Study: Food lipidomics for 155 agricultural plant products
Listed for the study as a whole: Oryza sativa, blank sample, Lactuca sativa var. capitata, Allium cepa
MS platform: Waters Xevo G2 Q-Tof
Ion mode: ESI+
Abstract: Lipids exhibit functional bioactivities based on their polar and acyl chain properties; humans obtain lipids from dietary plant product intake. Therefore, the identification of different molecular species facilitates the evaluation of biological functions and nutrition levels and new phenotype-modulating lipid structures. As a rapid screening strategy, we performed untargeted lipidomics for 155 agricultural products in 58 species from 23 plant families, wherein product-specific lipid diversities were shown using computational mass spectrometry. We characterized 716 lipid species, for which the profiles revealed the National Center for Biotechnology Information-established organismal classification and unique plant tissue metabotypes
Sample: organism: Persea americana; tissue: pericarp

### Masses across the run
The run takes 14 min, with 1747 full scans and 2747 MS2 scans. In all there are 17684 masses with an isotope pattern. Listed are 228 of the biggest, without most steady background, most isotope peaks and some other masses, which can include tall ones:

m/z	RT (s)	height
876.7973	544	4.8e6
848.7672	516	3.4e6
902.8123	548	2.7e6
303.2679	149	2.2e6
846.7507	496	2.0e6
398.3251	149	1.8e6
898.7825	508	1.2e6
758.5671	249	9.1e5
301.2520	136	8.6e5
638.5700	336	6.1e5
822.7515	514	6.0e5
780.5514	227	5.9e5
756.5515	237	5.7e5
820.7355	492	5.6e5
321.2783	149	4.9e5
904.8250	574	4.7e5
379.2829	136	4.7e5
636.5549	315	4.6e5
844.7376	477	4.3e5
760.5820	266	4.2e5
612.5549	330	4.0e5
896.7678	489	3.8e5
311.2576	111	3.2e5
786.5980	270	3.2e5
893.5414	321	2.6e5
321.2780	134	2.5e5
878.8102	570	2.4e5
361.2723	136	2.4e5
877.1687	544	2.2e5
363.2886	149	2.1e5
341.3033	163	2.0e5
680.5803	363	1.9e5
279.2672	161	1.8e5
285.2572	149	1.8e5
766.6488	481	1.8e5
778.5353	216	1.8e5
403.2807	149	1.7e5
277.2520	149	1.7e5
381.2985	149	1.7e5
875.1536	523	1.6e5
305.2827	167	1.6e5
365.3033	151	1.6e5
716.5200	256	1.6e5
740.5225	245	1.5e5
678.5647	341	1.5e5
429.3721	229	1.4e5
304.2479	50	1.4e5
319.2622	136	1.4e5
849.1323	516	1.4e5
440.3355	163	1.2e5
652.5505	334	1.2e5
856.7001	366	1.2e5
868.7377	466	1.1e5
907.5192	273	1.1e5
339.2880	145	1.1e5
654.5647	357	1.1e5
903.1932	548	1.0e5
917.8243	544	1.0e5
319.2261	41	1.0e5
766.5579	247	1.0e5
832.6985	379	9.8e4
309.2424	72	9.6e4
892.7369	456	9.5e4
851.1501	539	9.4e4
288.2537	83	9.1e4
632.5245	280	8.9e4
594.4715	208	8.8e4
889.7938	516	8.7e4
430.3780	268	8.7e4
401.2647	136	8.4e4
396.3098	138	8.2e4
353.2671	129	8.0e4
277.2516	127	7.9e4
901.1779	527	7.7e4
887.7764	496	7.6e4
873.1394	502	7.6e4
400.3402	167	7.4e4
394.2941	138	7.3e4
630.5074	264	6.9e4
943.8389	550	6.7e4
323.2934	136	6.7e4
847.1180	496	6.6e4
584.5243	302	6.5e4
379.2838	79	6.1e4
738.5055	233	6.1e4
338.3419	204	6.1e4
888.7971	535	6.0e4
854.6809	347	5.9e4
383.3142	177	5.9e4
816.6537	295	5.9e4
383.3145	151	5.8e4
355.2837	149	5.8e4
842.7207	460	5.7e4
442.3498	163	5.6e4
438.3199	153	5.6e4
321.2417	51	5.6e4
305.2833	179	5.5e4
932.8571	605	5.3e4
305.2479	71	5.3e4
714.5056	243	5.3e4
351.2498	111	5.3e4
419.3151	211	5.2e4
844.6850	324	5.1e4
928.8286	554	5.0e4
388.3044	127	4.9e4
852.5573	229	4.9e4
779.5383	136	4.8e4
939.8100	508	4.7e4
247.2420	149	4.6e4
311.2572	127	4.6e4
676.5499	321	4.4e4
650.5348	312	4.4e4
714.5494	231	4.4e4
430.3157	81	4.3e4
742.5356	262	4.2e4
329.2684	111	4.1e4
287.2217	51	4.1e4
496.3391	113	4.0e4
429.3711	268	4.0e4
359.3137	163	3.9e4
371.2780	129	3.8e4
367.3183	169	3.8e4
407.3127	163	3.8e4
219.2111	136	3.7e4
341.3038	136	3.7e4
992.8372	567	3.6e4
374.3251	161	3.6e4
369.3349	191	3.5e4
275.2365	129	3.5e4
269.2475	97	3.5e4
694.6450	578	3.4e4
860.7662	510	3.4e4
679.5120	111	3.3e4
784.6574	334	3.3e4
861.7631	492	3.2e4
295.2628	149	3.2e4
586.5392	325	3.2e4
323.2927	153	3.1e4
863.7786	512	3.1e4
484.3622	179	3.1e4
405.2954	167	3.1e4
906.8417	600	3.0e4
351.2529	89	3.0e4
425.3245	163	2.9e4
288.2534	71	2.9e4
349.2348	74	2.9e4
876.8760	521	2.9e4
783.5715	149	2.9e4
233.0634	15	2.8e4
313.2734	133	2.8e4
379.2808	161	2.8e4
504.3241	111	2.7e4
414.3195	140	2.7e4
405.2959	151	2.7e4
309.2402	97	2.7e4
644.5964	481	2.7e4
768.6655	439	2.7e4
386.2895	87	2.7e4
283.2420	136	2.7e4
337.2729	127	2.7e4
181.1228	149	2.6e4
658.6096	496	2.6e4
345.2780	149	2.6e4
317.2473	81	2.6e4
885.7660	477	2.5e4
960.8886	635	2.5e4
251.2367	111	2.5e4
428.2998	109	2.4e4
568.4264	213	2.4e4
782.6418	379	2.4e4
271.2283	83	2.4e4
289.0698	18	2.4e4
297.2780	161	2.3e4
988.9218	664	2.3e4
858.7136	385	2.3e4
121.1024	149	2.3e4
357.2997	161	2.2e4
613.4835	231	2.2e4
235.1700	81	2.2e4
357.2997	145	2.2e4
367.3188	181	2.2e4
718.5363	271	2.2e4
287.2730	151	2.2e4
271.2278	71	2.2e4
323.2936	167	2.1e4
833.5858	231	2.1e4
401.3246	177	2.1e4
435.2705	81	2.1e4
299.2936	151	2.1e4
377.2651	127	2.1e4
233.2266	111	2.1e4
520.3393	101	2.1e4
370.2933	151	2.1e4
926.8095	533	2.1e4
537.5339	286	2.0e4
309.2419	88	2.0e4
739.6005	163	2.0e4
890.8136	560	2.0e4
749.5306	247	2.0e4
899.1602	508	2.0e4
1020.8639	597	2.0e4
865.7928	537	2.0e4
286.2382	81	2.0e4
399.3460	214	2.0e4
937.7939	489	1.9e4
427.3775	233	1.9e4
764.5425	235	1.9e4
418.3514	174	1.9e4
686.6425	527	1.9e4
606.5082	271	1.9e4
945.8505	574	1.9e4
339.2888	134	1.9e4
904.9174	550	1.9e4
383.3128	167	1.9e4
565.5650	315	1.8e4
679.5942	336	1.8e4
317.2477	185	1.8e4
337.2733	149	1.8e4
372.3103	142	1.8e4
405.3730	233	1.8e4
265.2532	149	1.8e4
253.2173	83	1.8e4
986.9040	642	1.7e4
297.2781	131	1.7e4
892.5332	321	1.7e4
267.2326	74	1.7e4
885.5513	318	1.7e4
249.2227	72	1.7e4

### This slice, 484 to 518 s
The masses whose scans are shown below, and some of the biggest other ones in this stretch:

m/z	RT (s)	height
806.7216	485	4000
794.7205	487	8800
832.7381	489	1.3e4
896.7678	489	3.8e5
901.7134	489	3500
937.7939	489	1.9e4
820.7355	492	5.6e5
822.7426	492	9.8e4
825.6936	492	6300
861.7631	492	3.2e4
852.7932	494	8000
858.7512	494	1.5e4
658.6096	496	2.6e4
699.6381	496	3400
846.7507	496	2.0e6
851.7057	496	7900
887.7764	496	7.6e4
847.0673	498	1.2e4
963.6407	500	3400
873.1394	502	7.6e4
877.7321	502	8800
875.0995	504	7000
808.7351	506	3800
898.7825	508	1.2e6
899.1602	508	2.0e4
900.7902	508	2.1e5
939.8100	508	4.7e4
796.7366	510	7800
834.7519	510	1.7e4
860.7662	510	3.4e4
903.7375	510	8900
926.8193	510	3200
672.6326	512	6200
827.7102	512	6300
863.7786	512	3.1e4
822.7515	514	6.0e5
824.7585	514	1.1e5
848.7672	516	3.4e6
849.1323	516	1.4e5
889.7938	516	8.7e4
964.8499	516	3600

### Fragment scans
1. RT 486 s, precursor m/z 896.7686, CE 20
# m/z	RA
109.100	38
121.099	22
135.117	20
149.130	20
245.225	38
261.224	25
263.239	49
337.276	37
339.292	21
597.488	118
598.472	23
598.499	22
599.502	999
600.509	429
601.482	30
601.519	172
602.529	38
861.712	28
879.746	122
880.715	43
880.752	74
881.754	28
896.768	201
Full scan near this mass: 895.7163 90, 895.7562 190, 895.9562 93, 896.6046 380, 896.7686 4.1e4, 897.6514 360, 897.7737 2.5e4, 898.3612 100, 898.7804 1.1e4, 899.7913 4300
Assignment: Lipid: TG 54:6 (C57H98O6, [M+NH4]+).
Annotated peaks:
896.768 C57H102NO6+ (precursor)
879.746 C57H99O6+ (NH3 lost)
601.519 C39H69O4+
600.509 C39H68O4+•
599.502 C39H67O4+
597.488 C39H65O4+

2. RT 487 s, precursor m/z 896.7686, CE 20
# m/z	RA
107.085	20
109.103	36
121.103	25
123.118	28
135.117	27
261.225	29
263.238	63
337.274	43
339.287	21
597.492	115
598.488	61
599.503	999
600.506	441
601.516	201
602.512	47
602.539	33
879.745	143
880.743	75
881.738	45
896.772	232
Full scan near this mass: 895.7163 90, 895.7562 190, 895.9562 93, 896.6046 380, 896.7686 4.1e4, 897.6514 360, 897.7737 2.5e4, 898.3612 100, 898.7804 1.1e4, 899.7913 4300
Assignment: triacylglycerol; TG 54:6; C57H98O6; [M+NH4]+.
Annotated peaks:
896.772 C57H102NO6+ (precursor)
880.743 C56H98NO6+ (CH4 lost)
879.745 C57H99O6+ (NH3 lost)
601.516 C39H69O4+
599.503 C39H67O4+
337.274 C21H37O3+
263.238 C18H31O+

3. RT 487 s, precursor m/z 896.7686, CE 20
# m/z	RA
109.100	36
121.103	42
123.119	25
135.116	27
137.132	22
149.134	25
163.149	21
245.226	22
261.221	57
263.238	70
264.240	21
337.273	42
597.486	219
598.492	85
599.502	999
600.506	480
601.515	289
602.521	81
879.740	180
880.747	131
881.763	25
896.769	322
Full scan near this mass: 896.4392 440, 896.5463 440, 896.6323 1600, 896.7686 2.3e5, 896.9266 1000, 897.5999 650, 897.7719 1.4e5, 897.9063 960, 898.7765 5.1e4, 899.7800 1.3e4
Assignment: Level 3: TG 54:6 | C57H98O6 | [M+NH4]+. Only the total of carbons and double bonds is known.
Annotated peaks:
896.769 C57H102NO6+ (precursor)
880.747 C57H100O6+•
879.740 C57H99O6+ (NH3 lost)
599.502 C39H67O4+
597.486 C39H65O4+
337.273 C21H37O3+
263.238 C18H31O+
261.221 C18H29O+

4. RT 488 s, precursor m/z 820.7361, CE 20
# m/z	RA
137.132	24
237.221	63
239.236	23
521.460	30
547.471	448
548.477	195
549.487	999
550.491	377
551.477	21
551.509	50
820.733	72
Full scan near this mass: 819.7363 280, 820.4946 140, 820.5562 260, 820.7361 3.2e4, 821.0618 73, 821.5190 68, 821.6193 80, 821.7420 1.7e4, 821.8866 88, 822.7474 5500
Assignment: Lipid: TG 48:2 (C51H94O6, [M+NH4]+).
Annotated peaks:
820.733 C51H98NO6+ (precursor)
549.487 C35H65O4+
547.471 C35H63O4+
237.221 C16H29O+

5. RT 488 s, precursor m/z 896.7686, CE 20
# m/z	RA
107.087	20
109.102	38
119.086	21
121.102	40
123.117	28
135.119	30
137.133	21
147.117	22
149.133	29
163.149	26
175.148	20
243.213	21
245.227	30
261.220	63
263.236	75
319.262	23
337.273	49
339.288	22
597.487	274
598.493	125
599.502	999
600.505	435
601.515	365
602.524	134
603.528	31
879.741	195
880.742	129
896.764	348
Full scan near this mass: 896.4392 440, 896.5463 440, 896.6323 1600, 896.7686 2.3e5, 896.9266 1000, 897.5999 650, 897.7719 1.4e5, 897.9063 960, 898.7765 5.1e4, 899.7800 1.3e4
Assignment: triacylglycerol; TG 54:6; C57H98O6; [M+NH4]+. Sum composition; the individual chains are not resolved.
Annotated peaks:
896.764 C57H102NO6+ (precursor)
880.742 C56H98NO6+ (CH4 lost)
879.741 C57H99O6+ (NH3 lost)
602.524 C39H70O4+•
599.502 C39H67O4+
598.493 C39H66O4+•
597.487 C39H65O4+
337.273 C21H37O3+
263.236 C18H31O+
121.102 C9H13+

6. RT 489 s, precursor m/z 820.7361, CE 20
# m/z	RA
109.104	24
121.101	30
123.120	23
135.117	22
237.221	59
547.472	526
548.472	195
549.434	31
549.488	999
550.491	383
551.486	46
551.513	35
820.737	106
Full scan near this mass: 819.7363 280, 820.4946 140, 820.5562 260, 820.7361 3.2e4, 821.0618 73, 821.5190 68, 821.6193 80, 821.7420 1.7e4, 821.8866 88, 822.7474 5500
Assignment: triacylglycerol; TG 48:2; C51H94O6; [M+NH4]+.
Annotated peaks:
820.737 C51H98NO6+ (precursor)
549.488 C35H65O4+
547.472 C35H63O4+
237.221 C16H29O+

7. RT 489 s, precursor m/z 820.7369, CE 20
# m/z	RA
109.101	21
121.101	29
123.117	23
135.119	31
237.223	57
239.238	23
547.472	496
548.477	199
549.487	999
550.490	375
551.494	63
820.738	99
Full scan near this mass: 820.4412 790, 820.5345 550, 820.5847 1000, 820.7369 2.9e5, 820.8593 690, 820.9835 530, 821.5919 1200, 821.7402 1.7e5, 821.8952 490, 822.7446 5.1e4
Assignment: triacylglycerol; TG 48:2; C51H94O6; [M+NH4]+. Sum composition; the individual chains are not resolved.
Annotated peaks:
820.738 C51H98NO6+ (precursor)
549.487 C35H65O4+
547.472 C35H63O4+

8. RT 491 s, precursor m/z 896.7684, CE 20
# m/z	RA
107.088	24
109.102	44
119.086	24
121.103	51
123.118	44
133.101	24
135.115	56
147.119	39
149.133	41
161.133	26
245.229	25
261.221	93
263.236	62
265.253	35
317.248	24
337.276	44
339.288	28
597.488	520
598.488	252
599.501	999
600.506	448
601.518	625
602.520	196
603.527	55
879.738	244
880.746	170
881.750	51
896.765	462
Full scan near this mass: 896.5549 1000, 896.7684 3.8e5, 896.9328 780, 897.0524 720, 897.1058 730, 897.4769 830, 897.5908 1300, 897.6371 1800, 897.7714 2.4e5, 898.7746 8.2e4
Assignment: Level 3: TG 54:6 | C57H98O6 | [M+NH4]+. Sum composition; the individual chains are not resolved.
Annotated peaks:
896.765 C57H102NO6+ (precursor)
880.746 C57H100O6+•
879.738 C57H99O6+ (NH3 lost)
601.518 C39H69O4+
599.501 C39H67O4+
597.488 C39H65O4+
337.276 C21H37O3+
263.236 C18H31O+
261.221 C18H29O+
149.133 C11H17+
109.102 C8H13+

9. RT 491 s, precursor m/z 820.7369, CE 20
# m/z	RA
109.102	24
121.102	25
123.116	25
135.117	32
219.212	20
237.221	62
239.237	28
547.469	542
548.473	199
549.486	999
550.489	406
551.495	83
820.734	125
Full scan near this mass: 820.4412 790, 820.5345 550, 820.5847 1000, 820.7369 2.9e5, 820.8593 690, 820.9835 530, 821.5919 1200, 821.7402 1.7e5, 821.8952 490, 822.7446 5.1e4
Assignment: Lipid: TG 48:2 (C51H94O6, [M+NH4]+).
Annotated peaks:
820.734 C51H98NO6+ (precursor)
549.486 C35H65O4+
547.469 C35H63O4+
237.221 C16H29O+

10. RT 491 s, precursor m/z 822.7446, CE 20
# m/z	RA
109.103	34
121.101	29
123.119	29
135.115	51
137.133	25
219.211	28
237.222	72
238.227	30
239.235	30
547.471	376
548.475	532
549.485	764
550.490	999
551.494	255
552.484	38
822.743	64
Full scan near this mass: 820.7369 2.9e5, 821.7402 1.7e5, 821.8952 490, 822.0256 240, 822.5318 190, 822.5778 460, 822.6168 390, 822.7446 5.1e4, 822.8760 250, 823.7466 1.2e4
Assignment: Composition C51H98NO6+; not identified further. What was isolated is the M+2 isotope of that ion.

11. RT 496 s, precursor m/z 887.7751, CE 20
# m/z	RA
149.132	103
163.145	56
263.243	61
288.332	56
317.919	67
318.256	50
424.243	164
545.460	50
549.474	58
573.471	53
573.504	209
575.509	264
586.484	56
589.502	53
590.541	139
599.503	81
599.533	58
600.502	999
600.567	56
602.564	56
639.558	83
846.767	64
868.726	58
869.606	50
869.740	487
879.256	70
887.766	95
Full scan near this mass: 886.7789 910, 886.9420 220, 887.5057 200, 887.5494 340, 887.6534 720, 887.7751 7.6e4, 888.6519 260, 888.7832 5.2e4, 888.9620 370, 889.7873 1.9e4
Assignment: Best ion formula, uncertain: C55H103N2O6+. Another ion of the same compound would help confirm this.
Annotated peaks:
639.558 C39H75O6+
600.502 C38H66NO4+
599.533 C35H71N2O5+
599.503 C39H67O4+
590.541 C37H70N2O3+•
586.484 C37H64NO4+
545.460 C35H61O4+
163.145 C7H19N2O2+
149.132 C11H17+

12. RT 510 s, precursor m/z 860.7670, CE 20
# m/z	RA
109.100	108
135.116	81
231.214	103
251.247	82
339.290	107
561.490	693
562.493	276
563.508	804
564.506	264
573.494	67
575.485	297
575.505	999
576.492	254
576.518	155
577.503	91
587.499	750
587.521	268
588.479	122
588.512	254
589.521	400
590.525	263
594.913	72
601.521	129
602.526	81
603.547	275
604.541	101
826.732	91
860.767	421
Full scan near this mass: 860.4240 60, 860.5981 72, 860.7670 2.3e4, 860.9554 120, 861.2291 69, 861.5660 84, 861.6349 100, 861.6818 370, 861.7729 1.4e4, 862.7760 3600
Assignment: [M+NH4]+ of TG 51:3, C54H98O6 (rule-based lipid annotation). Sum composition; the individual chains are not resolved.
Annotated peaks:
860.767 C54H102NO6+ (precursor)
826.732 C53H96NO5+
604.541 C39H72O4+•
601.521 C39H69O4+
590.525 C38H70O4+•
589.521 C38H69O4+
588.512 C38H68O4+•
587.521 C35H71O6+
576.518 C33H70NO6+
575.505 C37H67O4+
561.490 C36H65O4+
339.290 C21H39O3+
135.116 C10H15+

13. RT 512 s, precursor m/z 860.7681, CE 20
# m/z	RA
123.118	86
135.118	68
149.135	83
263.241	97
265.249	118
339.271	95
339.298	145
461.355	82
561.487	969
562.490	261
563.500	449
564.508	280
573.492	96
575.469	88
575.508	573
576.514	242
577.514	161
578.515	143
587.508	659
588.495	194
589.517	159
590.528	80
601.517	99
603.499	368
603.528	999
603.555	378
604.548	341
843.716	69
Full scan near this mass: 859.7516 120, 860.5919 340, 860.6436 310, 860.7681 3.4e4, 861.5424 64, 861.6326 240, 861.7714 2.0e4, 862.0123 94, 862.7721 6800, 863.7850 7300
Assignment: Composition C54H102NO6+; not identified further. Class: Glycerolipids.
Annotated peaks:
604.548 C35H74NO6+
603.555 C36H75O6+
603.499 C38H67O5+
601.517 C39H69O4+
589.517 C38H69O4+
588.495 C37H66NO4+
578.515 C36H68NO4+
575.469 C36H63O5+
563.500 C36H67O4+
561.487 C36H65O4+
135.118 C10H15+

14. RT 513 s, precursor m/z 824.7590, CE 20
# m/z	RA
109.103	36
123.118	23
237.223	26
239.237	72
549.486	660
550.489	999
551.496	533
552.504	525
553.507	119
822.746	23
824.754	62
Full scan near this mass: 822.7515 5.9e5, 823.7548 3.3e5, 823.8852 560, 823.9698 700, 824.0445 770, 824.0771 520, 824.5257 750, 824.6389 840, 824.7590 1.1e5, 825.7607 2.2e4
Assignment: Composition C51H100NO6+; not identified further. What was isolated is the M+2 isotope of that ion.

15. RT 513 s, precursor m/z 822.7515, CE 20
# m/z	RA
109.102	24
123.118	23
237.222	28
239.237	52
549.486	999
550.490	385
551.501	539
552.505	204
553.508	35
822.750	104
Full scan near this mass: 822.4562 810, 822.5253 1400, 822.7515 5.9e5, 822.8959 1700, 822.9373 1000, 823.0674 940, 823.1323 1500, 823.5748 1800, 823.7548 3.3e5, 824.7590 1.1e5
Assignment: triacylglycerol; TG 48:1; C51H96O6; [M+NH4]+.
Annotated peaks:
822.750 C51H100NO6+ (precursor)
551.501 C35H67O4+
549.486 C35H65O4+
239.237 C16H31O+

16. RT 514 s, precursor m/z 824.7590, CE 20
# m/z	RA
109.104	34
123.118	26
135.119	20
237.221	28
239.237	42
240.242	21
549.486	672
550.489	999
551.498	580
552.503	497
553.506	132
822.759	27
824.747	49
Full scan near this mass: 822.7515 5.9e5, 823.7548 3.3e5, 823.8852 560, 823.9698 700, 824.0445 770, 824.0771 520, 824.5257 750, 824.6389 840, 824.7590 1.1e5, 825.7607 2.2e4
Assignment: Composition C51H100NO6+; not identified further. What was isolated is the M+2 isotope of that ion.

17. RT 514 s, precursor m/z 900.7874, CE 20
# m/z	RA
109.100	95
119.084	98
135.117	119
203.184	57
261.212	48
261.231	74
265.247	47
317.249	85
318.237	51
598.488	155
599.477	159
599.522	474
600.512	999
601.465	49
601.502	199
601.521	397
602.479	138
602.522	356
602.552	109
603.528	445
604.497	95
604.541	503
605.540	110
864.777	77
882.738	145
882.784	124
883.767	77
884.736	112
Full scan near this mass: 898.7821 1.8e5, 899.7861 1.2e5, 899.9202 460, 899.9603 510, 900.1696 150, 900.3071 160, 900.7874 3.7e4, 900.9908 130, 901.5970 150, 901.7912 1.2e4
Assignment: Best ion formula, uncertain: C57H104NO6+.

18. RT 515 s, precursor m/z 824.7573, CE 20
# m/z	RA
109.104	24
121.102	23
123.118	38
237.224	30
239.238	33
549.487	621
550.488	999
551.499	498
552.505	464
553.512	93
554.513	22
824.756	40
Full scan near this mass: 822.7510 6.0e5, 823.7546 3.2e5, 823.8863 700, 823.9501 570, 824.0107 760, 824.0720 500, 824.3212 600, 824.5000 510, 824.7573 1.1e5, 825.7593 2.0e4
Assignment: Best ion formula, uncertain: C51H100NO6+. What was isolated is the M+2 isotope of that ion.

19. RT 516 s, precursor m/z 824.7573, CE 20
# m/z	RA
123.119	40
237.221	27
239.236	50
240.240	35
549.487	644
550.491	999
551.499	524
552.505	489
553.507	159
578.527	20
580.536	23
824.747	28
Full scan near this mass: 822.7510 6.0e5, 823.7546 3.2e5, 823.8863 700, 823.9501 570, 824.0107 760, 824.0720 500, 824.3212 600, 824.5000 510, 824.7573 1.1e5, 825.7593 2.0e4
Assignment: Composition C51H100NO6+; not identified further. What was isolated is the M+2 isotope of that ion.

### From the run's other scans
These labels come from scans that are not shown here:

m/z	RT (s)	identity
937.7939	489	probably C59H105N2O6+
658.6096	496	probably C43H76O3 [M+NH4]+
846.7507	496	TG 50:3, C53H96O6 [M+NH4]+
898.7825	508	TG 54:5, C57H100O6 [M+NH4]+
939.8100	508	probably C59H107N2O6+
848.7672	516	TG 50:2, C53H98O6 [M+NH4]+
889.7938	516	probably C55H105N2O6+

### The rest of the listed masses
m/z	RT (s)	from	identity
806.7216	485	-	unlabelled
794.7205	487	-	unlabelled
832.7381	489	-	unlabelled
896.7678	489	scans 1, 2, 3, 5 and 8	TG 54:6, C57H98O6 [M+NH4]+
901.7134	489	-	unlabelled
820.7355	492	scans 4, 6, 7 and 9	TG 48:2, C51H94O6 [M+NH4]+
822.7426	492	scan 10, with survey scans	probably an isotope peak of 820.7355
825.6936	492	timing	probably [M+Na]+ of the molecule that gives 820.7355 (TG 48:2)
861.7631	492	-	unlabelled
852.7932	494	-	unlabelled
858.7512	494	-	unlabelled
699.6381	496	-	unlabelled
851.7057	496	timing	probably [M+Na]+ of the molecule that gives 846.7507 (TG 50:3)
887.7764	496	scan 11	tentatively C55H103N2O6+
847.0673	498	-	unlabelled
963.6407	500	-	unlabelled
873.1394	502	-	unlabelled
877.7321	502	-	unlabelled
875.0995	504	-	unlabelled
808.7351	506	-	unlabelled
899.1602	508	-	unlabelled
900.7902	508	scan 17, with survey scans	probably an isotope peak of 898.7825
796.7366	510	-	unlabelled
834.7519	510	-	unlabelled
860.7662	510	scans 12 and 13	TG 51:3, C54H98O6 [M+NH4]+
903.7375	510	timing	probably [M+Na]+ of the molecule that gives 898.7825 (TG 54:5)
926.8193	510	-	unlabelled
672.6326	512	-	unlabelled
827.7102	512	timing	probably [M+Na]+ of the molecule that gives 822.7515 (TG 48:1)
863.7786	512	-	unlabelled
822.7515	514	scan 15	TG 48:1, C51H96O6 [M+NH4]+
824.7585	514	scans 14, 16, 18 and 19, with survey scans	probably an isotope peak of 822.7515
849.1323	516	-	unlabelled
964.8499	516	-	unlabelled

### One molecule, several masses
- At 492 s, 2 masses probably come from one molecule, TG 48:2 (C51H94O6): 820.7355 [M+NH4]+ and 825.6936 [M+Na]+.
- At 496 s, 2 masses probably come from one molecule, TG 50:3 (C53H96O6): 846.7507 [M+NH4]+ and 851.7057 [M+Na]+.
- At 508 s, 2 masses probably come from one molecule, TG 54:5 (C57H100O6): 898.7825 [M+NH4]+ and 903.7375 [M+Na]+.
- At 514 s, 2 masses probably come from one molecule, TG 48:1 (C51H96O6): 822.7515 [M+NH4]+ and 827.7102 [M+Na]+.